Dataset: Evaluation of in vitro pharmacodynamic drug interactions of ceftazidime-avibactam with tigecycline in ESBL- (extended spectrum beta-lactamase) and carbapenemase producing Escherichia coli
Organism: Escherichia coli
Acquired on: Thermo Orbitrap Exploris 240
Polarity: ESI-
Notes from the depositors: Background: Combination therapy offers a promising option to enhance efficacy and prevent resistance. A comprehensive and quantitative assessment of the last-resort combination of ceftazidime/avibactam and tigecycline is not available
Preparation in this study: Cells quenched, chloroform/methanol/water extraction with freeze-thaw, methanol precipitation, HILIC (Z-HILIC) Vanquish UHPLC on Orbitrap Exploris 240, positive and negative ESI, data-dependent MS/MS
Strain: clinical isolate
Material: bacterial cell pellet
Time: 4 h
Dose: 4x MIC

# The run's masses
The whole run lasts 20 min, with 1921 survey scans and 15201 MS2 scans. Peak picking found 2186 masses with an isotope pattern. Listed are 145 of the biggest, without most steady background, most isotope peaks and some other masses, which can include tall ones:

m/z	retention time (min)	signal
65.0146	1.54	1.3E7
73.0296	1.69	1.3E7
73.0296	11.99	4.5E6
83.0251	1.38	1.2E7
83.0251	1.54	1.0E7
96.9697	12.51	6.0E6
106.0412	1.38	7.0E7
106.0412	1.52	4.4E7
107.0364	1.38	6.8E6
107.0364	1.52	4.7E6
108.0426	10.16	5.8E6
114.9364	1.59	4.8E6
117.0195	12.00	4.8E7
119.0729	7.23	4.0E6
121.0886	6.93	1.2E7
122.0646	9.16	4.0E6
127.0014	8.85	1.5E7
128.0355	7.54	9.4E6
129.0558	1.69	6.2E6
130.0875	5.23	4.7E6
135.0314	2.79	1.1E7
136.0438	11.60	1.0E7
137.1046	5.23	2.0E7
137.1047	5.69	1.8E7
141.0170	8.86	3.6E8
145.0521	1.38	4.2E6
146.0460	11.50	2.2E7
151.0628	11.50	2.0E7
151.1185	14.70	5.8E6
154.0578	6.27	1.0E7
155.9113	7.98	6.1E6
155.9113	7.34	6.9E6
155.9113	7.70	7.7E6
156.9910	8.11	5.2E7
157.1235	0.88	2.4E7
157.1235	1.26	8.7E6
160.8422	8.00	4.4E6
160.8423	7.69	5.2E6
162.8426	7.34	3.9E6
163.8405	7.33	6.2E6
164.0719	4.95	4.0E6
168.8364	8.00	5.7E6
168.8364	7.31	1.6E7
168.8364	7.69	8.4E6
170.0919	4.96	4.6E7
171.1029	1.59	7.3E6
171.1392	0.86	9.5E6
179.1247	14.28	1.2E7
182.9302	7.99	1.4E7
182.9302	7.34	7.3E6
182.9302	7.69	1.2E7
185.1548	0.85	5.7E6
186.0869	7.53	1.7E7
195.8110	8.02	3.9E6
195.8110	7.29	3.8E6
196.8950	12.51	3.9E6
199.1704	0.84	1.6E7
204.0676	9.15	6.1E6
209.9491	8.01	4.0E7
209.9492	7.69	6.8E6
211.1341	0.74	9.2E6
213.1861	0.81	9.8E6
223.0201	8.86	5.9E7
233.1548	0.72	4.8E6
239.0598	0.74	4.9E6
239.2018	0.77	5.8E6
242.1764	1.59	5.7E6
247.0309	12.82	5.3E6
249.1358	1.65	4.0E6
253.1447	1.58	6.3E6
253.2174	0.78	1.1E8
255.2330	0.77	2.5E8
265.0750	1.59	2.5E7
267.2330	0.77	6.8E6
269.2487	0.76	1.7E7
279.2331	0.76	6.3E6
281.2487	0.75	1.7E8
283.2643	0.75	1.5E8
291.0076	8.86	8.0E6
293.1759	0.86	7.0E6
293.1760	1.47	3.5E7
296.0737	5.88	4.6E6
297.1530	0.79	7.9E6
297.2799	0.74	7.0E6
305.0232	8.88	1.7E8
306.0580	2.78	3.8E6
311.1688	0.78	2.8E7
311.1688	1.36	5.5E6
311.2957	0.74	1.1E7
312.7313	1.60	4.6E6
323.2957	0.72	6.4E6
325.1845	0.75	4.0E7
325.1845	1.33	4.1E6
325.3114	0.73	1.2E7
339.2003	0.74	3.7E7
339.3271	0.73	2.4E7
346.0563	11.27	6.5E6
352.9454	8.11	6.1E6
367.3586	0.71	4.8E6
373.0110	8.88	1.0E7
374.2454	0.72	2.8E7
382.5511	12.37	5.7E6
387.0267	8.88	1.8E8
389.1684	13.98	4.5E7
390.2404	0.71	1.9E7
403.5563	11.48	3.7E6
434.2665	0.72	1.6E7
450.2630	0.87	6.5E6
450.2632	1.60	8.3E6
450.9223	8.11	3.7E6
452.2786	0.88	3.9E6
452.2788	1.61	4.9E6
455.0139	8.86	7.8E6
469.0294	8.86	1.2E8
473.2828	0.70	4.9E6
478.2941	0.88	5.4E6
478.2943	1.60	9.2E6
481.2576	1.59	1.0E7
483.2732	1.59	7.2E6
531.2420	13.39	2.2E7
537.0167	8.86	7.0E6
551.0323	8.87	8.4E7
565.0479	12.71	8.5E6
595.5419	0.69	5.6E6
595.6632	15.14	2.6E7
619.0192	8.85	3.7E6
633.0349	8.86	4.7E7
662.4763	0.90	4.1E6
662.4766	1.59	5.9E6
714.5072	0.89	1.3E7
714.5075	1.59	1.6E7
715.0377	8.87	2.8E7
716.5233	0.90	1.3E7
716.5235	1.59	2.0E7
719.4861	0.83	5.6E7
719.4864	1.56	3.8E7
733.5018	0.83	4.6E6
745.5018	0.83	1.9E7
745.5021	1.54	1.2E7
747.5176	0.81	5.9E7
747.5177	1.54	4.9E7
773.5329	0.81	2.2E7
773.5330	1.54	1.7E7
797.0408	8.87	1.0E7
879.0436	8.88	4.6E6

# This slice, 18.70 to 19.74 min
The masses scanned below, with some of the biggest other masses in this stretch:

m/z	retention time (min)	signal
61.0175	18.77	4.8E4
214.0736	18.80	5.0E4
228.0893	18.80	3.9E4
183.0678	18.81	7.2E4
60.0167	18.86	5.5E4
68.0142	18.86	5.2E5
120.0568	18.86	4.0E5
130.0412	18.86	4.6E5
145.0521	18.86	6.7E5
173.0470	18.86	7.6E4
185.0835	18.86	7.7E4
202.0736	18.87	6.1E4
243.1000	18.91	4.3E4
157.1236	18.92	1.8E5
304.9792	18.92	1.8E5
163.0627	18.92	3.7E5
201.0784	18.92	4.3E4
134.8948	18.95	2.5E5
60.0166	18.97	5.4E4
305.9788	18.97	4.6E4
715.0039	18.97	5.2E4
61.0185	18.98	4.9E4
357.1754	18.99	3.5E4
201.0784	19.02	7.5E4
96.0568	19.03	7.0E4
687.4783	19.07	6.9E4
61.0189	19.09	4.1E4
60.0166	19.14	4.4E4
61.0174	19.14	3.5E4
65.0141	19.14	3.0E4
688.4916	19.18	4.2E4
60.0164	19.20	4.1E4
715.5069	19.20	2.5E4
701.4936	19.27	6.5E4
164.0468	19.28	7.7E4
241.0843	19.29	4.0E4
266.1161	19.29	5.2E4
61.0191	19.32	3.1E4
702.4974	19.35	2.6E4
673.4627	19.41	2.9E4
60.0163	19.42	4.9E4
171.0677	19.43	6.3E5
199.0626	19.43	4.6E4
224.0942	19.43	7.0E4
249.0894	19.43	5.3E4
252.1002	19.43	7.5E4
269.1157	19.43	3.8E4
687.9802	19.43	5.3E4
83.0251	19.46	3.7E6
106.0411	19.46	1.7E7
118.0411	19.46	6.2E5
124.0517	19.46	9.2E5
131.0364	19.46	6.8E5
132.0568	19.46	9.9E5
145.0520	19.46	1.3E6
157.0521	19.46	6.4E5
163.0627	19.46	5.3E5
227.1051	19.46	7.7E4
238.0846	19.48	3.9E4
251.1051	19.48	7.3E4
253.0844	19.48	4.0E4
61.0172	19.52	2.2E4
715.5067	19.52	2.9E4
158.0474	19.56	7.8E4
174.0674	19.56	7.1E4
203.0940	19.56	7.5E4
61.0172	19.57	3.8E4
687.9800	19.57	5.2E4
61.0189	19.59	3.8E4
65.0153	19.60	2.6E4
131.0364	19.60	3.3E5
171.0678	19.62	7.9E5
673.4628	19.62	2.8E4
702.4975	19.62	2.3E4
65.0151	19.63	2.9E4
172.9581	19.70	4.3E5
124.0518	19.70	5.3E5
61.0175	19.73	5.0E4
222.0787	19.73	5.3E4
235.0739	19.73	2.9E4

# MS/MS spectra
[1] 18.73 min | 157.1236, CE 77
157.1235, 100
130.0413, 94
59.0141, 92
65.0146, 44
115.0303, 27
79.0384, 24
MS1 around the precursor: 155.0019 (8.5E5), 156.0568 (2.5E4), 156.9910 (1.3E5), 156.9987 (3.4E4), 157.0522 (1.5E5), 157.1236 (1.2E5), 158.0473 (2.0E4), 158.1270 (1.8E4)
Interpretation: Likely formula C9H18O2 ([M-H]-, ion C9H17O2-). The spectrum may be mixed.

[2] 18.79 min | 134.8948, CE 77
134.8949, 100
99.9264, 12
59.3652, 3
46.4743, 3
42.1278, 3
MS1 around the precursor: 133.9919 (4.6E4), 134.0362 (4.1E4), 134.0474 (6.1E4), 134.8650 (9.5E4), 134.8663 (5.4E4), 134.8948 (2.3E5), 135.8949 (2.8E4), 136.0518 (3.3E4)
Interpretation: Likely inorganic or metal-containing ion. A better scan would help confirm this. (p = 0.78)

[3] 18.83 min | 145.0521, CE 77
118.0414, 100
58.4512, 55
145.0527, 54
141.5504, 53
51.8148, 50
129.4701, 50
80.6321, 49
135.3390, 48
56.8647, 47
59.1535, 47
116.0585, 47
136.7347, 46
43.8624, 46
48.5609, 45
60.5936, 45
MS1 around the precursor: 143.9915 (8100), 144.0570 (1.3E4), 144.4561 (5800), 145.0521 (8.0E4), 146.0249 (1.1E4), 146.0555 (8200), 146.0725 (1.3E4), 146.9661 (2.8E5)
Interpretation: The ion is C7H5N4-. A better scan would help confirm this. Much of the strong signal is not assigned to this ion.

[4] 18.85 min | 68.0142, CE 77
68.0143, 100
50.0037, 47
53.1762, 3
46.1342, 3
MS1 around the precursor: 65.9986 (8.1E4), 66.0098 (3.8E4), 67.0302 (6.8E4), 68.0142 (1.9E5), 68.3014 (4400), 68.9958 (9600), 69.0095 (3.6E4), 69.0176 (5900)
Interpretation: Likely formula C3H3NO ([M-H]-, ion C3H2NO-). A better scan would help confirm this. (p = 0.83).
Assigned peaks: 68.0143 precursor | 50.0037 C3N- (H2O lost)

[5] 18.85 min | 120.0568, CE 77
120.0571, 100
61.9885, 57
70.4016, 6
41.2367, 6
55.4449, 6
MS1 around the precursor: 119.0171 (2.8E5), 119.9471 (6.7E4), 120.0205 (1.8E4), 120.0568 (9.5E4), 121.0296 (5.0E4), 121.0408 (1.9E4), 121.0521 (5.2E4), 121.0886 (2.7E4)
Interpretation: The ion is C6H6N3-. A better scan would help confirm this. The spectrum may be mixed.

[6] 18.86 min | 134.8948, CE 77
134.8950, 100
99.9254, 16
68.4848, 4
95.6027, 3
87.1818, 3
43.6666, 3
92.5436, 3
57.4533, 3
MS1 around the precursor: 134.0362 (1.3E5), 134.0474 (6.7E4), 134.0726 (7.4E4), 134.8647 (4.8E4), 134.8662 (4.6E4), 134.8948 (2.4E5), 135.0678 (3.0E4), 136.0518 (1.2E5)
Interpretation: Likely inorganic or metal-containing ion. A better scan would help confirm this. (p = 0.78)

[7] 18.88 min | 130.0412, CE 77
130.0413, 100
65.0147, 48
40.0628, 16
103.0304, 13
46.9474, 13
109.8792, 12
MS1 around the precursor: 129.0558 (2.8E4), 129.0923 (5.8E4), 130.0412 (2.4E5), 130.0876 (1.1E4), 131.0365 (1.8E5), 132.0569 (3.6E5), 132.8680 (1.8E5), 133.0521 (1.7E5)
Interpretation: Likely formula C7H5N3 ([M-H]-, ion C7H4N3-). (p = 0.89).
Structure candidates for C7H5N3 [M-H]-, most likely first: 4% 2,5,8-triazabicyclo[5.3.0]deca-1,3,4,6,9-pentaene, C1=CN=c2cc[nH]c2=CN=1 | 4% 3,4,8-triazabicyclo[5.3.0]deca-1(7),2,4,5,9-pentaene, C1=Cc2[nH]ccc2C=NN=1 | 4% 1,4,9-triazabicyclo[5.3.0]deca-2,3,5,7,9-pentaene, C1=Cn2cncc2C=CN=1 | 88% not listed
Assigned peaks: 130.0413 precursor | 65.0147 C3HN2- (C4H3N lost)

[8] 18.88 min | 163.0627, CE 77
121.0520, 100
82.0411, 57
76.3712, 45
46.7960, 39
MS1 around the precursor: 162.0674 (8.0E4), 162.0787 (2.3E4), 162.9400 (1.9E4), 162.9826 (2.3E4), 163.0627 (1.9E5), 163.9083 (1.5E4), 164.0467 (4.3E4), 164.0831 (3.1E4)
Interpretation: Likely formula C7H8N4O ([M-H]-, ion C7H7N4O-). (p = 0.93).
Structure candidates for C7H8N4O [M-H]-, most likely first: 7% 2,5-dimethyl-1H-[1,2,4]triazolo[1,5-a]pyrimidin-7-one, Cc1cc(=O)n2[nH]c(C)nc2n1 | 4% N-(4-cyano-1-methylpyrazol-5-yl)acetamide, CC(=O)Nc1c(C#N)cnn1C | 3% CC(=O)Nc1cc(C)nn1C#N (in silico) | 86% not listed
Assigned peaks: 121.0520 C5H5N4- (C2H2O lost) | 82.0411 C3H4N3- (C4H3NO lost)

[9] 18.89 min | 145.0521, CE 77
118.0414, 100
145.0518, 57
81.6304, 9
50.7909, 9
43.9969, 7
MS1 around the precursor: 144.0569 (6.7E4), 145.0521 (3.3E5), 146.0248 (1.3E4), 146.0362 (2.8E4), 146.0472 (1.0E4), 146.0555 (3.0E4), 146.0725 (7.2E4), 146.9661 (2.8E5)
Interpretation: Likely formula C7H6N4 ([M-H]-, ion C7H5N4-). A better scan would help confirm this. (p = 0.92).
Assigned peaks: 145.0518 precursor | 118.0414 C6H4N3- (HCN lost)

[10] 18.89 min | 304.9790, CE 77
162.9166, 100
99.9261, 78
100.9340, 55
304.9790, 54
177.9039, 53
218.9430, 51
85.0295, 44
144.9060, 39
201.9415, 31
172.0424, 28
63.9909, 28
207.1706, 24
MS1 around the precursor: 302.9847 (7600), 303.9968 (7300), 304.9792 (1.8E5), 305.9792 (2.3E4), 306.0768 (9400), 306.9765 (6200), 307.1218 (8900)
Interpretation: Likely inorganic or metal-containing ion. (p = 0.80)

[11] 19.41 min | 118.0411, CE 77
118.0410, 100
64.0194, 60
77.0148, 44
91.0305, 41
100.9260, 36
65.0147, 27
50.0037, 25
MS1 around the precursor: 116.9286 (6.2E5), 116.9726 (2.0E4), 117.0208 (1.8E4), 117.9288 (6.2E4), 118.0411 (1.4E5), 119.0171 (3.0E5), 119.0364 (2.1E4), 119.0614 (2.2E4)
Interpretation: The ion is C6H4N3-. (p = 1.00).
Assigned peaks: 118.0410 precursor | 91.0305 C5H3N2- (HCN lost) | 77.0148 C4HN2- (C2H3N lost) | 65.0147 C3HN2- (C3H3N lost) | 64.0194 C4H2N- (C2H2N2 lost) | 50.0037 C3N- (C3H4N2 lost)

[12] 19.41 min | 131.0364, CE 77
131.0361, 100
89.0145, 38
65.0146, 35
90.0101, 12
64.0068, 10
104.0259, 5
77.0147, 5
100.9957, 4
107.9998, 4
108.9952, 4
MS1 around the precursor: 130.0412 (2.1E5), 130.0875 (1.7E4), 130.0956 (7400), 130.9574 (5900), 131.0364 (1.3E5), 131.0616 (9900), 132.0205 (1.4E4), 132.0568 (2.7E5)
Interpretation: The ion is C6H3N4-. (p = 1.00). Class: Organonitrogen compounds.
Assigned peaks: 131.0361 precursor | 90.0101 C4N3- (C2H3N lost) | 77.0147 C4HN2- (C2H2N2 lost) | 65.0146 C3HN2- (C3H2N2 lost) | 64.0068 C3N2-•

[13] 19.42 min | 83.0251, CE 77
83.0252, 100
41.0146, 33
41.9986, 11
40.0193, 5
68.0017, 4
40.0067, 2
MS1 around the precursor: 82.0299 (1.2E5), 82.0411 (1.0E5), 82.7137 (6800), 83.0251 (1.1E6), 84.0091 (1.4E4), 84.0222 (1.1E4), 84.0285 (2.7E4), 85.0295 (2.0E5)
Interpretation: Likely formula C3H4N2O ([M-H]-, ion C3H3N2O-). (p = 0.98).
Structure candidates for C3H4N2O [M-H]-, most likely first: 31% N-cyanoacetamide, CC(=O)NC#N | 69% not listed
Assigned peaks: 83.0252 precursor | 68.0017 C2N2O-• | 41.9986 CNO- (C2H3N lost) | 40.0193 C2H2N- (HNCO lost)

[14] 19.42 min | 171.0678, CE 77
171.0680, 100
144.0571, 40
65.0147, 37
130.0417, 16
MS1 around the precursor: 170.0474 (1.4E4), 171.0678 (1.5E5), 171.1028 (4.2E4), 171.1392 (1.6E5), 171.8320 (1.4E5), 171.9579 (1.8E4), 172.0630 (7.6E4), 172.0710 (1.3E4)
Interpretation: Likely formula C9H8N4 ([M-H]-, ion C9H7N4-). (p = 0.96).
Structure candidates for C9H8N4 [M-H]-, most likely first: 15% 2,2-dimethylpropane-1,1,3,3-tetracarbonitrile, CC(C)(C(C#N)C#N)C(C#N)C#N | 15% 2-ethylpropane-1,1,3,3-tetracarbonitrile, CCC(C(C#N)C#N)C(C#N)C#N | 70% not listed
Assigned peaks: 171.0680 precursor | 144.0571 C8H6N3- (HCN lost) | 130.0417 C7H4N3- (C2H3N lost) | 65.0147 C3HN2- (C6H6N2 lost)

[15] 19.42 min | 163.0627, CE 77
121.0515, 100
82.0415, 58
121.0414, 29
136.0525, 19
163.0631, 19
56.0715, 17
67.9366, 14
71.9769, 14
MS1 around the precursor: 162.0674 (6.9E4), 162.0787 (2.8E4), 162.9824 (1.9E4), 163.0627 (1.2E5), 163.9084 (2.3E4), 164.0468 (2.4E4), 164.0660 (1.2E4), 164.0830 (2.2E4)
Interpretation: Likely formula C7H8N4O ([M-H]-, ion C7H7N4O-). (p = 0.90).
Structure candidates for C7H8N4O [M-H]-, most likely first: 7% 2,5-dimethyl-1H-[1,2,4]triazolo[1,5-a]pyrimidin-7-one, Cc1cc(=O)n2[nH]c(C)nc2n1 | 4% N-(4-cyano-1-methylpyrazol-5-yl)acetamide, CC(=O)Nc1c(C#N)cnn1C | 3% CC(=O)Nc1cc(C)nn1C#N (in silico) | 86% not listed
Assigned peaks: 163.0631 precursor | 136.0525 C6H6N3O- (HCN lost) | 121.0515 C5H5N4- (C2H2O lost) | 121.0414 C6H5N2O- (CH2N2 lost) | 82.0415 C3H4N3- (C4H3NO lost)

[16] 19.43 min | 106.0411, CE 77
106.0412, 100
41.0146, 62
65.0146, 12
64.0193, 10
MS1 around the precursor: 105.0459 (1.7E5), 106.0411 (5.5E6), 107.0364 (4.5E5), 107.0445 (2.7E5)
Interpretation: Likely formula C5H5N3 ([M-H]-, ion C5H4N3-). (p = 0.90).
Structure candidates for C5H5N3 [M-H]-, most likely first: 10% 5-ethynyl-1H-imidazol-2-amine, C#Cc1cnc(N)[nH]1 | 4% CC(CC#N)=NC#N (in silico) | 86% not listed
Assigned peaks: 106.0412 precursor | 65.0146 C3HN2- (C2H3N lost) | 64.0193 C4H2N- (CH2N2 lost)

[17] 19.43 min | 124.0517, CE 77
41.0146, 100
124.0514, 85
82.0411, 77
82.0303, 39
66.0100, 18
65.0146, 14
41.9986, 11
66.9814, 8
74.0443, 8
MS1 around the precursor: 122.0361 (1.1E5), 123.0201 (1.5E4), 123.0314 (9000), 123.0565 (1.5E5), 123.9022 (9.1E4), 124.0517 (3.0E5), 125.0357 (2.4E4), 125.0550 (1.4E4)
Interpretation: The ion is C5H6N3O-. (p = 1.00).
Assigned peaks: 124.0514 precursor | 82.0411 C3H4N3- (C2H2O lost) | 82.0303 C4H4NO- (CH2N2 lost) | 65.0146 C3HN2- (C2H5NO lost) | 41.9986 CNO- (C4H6N2 lost)

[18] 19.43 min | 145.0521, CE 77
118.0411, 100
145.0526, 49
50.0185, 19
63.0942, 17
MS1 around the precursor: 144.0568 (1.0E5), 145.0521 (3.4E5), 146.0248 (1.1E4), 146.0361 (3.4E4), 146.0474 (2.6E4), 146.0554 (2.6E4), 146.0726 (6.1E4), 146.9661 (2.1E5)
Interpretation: Likely formula C7H6N4 ([M-H]-, ion C7H5N4-). (p = 0.92).
Assigned peaks: 145.0526 precursor | 118.0411 C6H4N3- (HCN lost)

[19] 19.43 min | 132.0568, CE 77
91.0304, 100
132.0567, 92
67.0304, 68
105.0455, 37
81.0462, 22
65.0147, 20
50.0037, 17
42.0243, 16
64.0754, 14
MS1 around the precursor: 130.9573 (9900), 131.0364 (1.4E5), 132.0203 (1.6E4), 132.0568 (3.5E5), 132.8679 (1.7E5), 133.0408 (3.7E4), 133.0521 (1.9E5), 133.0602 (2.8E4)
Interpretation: The ion is C7H6N3-. (p = 1.00).
Assigned peaks: 132.0567 precursor | 105.0455 C6H5N2- (HCN lost) | 91.0304 C5H3N2- (C2H3N lost) | 67.0304 C3H3N2- (C4H3N lost) | 65.0147 C3HN2- (C4H5N lost) | 50.0037 C3N- (C4H6N2 lost)

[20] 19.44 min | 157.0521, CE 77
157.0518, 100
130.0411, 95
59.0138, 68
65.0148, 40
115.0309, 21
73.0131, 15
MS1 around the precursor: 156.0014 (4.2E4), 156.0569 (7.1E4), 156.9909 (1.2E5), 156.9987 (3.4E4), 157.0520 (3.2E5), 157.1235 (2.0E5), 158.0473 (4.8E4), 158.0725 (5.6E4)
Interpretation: Likely formula C8H6N4 ([M-H]-, ion C8H5N4-). (p = 0.93).
Structure candidates for C8H6N4 [M-H]-, most likely first: 6% [3-(cyanoamino)phenyl]cyanamide, N#CNc1cccc(NC#N)c1 | 6% [2-(cyanoamino)phenyl]cyanamide, N#CNc1ccccc1NC#N | 5% quinoxaline-2,3-diimine, N=C1N=c2ccccc2=NC1=N | 4% [4-(cyanoamino)phenyl]cyanamide, N#CNc1ccc(NC#N)cc1 | 79% not listed
Assigned peaks: 157.0518 precursor | 130.0411 C7H4N3- (HCN lost) | 65.0148 C3HN2- (C5H4N2 lost)

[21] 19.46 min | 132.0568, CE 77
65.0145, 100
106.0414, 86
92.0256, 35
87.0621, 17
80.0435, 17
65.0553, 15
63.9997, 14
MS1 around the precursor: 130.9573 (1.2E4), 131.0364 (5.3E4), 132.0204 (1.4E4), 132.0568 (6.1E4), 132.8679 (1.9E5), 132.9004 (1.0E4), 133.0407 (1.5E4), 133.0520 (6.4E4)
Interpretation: The ion is C7H6N3-. (p = 0.99).
Assigned peaks: 106.0414 C5H4N3- (C2H2 lost) | 92.0256 C4H2N3- (C3H4 lost) | 65.0145 C3HN2- (C4H5N lost)

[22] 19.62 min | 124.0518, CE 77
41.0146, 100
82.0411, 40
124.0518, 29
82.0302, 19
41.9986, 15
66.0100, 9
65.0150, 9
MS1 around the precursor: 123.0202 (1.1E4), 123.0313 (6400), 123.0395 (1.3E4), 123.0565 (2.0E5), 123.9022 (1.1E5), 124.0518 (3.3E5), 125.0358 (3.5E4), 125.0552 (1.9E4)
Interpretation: Likely formula C5H7N3O ([M-H]-, ion C5H6N3O-). (p = 0.99).
Structure candidates for C5H7N3O [M-H]-, most likely first: 6% CC1=NC(=N)NC(=O)C1 (in silico) | 4% 6-amino-2-imino-3H-pyridin-4-ol, N=C1CC(O)=CC(N)=N1 | 90% not listed
Assigned peaks: 124.0518 precursor | 82.0411 C3H4N3- (C2H2O lost) | 82.0302 C4H4NO- (CH2N2 lost) | 65.0150 C3HN2- (C2H5NO lost) | 41.9986 CNO- (C4H6N2 lost)

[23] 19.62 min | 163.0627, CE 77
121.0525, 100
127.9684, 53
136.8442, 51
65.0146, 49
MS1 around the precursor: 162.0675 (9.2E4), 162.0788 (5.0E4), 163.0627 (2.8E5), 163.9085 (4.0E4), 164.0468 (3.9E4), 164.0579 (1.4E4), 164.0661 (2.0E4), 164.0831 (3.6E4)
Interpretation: Likely formula C7H8N4O ([M-H]-, ion C7H7N4O-). (p = 0.90).
Structure candidates for C7H8N4O [M-H]-, most likely first: 8% 2-amino-5-methyl-6H-pyrazolo[1,5-a]pyrimidin-7-one, CC1=Nc2cc(N)nn2C(=O)C1 | 5% N-[3-(1H-1,2,4-triazol-5-yl)prop-2-ynyl]acetamide, CC(=O)NCC#Cc1ncn[nH]1 | 3% 1-(6,7-dihydropurin-1-yl)ethanone, CC(=O)N1C=Nc2nc[nH]c2C1 | 84% not listed
Assigned peaks: 121.0525 C5H5N4- (C2H2O lost) | 65.0146 C3HN2- (C4H6N2O lost)

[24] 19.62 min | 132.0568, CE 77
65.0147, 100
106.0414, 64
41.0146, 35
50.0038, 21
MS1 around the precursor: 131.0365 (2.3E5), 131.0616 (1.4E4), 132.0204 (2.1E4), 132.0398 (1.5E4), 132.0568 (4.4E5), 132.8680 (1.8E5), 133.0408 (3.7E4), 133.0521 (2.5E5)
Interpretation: Likely formula C7H7N3 ([M-H]-, ion C7H6N3-). (p = 0.92).
Assigned peaks: 106.0414 C5H4N3- (C2H2 lost) | 65.0147 C3HN2- (C4H5N lost) | 50.0038 C3N- (C4H6N2 lost)

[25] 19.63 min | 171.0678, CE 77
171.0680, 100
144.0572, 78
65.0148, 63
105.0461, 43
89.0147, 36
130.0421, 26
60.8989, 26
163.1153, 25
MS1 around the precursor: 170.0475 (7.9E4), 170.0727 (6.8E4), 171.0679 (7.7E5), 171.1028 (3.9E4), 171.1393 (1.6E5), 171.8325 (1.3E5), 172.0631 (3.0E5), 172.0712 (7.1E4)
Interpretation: Likely formula C9H8N4 ([M-H]-, ion C9H7N4-). A better scan would help confirm this. (p = 0.84).
Assigned peaks: 171.0680 precursor | 144.0572 C8H6N3- (HCN lost) | 130.0421 C7H4N3- (C2H3N lost) | 105.0461 C6H5N2- (C3H2N2 lost) | 65.0148 C3HN2- (C6H6N2 lost)

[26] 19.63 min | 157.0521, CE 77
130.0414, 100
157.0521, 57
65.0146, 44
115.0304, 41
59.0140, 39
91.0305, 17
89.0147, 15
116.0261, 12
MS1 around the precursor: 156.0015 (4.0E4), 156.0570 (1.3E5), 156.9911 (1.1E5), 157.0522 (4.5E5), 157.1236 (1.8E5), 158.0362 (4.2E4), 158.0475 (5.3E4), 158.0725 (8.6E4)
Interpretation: Likely formula C8H6N4 ([M-H]-, ion C8H5N4-). (p = 0.85).
Assigned peaks: 157.0521 precursor | 130.0414 C7H4N3- (HCN lost) | 91.0305 C5H3N2- (C3H2N2 lost) | 65.0146 C3HN2- (C5H4N2 lost)

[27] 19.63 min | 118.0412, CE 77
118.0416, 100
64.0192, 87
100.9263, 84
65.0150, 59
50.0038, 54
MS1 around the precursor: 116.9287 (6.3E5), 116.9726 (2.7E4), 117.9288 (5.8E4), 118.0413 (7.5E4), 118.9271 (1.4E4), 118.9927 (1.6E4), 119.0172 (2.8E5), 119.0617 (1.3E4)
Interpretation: Likely formula C6H5N3 ([M-H]-, ion C6H4N3-). (p = 0.89).
Structure candidates for C6H5N3 [M-H]-, most likely first: 8% Benzotriazole, c1ccc2n[nH]nc2c1 | 4% 1H-imidazo[4,5-b]pyridine, c1cnc2nc[nH]c2c1 | 88% not listed
Assigned peaks: 118.0416 precursor | 65.0150 C3HN2- (C3H3N lost) | 64.0192 C4H2N- (C2H2N2 lost) | 50.0038 C3N- (C3H4N2 lost)

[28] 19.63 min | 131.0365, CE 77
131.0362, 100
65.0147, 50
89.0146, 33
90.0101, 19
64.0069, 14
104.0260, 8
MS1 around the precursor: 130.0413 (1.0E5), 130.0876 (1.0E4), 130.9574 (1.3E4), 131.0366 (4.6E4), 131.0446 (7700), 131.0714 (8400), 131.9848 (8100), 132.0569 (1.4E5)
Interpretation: The ion is C6H3N4-. (p = 1.00). Class: Organonitrogen compounds.
Assigned peaks: 131.0362 precursor | 90.0101 C4N3- (C2H3N lost) | 65.0147 C3HN2- (C3H2N2 lost) | 64.0069 C3N2-•

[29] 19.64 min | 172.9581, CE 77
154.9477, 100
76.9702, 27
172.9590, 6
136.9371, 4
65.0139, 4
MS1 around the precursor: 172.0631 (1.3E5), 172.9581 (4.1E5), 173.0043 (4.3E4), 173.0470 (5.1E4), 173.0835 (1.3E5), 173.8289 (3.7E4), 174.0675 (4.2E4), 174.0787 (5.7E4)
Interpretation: Likely inorganic or metal-containing ion. A better scan would help confirm this. (p = 0.78)

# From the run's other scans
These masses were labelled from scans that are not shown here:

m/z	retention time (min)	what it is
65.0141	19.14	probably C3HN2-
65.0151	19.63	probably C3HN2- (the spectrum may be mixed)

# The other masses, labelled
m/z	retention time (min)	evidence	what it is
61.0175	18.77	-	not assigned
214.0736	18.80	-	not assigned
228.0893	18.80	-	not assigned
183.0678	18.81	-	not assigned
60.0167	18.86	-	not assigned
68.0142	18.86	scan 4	probably C3H3NO [M-H]-
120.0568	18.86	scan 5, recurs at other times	probably C6H6N3- (the spectrum may be mixed) (perhaps background, or a peak's tail)
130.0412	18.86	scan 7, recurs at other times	probably C7H5N3 [M-H]- (perhaps background, or a peak's tail)
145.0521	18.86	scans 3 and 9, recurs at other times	probably C7H6N4 [M-H]- (perhaps background, or a peak's tail)
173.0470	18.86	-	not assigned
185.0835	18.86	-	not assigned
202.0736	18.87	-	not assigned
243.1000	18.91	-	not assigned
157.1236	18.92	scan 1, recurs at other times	probably C9H18O2 [M-H]- (the spectrum may be mixed) (perhaps background, or a peak's tail)
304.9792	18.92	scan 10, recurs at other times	probably an inorganic or metal-containing ion (perhaps background, or a peak's tail)
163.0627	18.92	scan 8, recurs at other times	probably C7H8N4O [M-H]- (perhaps background, or a peak's tail)
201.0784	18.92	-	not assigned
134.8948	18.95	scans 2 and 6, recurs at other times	probably an inorganic or metal-containing ion (perhaps background, or a peak's tail)
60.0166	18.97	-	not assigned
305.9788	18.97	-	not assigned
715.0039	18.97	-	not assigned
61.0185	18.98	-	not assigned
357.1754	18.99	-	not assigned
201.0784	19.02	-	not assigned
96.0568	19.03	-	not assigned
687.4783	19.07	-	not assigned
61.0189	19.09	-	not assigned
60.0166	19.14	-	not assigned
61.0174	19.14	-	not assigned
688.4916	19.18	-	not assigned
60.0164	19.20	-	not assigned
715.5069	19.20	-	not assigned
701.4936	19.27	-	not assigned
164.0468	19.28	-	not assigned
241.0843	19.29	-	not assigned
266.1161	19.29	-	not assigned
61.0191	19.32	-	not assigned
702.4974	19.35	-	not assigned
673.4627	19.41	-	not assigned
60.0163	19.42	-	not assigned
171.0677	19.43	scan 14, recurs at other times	probably C9H8N4 [M-H]- (perhaps background, or a peak's tail)
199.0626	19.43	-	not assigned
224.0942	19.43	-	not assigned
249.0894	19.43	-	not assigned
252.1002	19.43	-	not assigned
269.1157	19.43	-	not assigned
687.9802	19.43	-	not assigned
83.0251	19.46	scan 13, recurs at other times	probably C3H4N2O [M-H]- (perhaps background, or a peak's tail)
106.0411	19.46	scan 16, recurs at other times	probably C5H5N3 [M-H]- (perhaps background, or a peak's tail)
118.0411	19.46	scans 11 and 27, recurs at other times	probably C6H5N3 [M-H]- (perhaps background, or a peak's tail)
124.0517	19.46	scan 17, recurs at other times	C5H6N3O- (perhaps background, or a peak's tail)
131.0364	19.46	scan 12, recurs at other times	C6H3N4- (perhaps background, or a peak's tail)
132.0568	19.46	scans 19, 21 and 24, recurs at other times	probably C7H7N3 [M-H]- (perhaps background, or a peak's tail)
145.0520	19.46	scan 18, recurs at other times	probably C7H6N4 [M-H]- (perhaps background, or a peak's tail)
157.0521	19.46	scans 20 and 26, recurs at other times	probably C8H6N4 [M-H]- (perhaps background, or a peak's tail)
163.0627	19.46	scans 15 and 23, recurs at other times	probably C7H8N4O [M-H]- (perhaps background, or a peak's tail)
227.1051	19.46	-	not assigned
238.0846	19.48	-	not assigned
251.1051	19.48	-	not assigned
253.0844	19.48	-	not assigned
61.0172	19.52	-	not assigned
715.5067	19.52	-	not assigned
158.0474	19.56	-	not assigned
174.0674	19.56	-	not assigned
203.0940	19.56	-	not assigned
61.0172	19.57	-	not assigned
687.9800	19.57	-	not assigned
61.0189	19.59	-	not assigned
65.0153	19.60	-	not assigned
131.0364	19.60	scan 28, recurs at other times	C6H3N4- (perhaps background, or a peak's tail)
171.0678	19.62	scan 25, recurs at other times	probably C9H8N4 [M-H]- (perhaps background, or a peak's tail)
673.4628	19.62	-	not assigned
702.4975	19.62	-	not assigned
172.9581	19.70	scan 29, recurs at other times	probably an inorganic or metal-containing ion (perhaps background, or a peak's tail)
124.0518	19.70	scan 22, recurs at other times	probably C5H7N3O [M-H]- (perhaps background, or a peak's tail)
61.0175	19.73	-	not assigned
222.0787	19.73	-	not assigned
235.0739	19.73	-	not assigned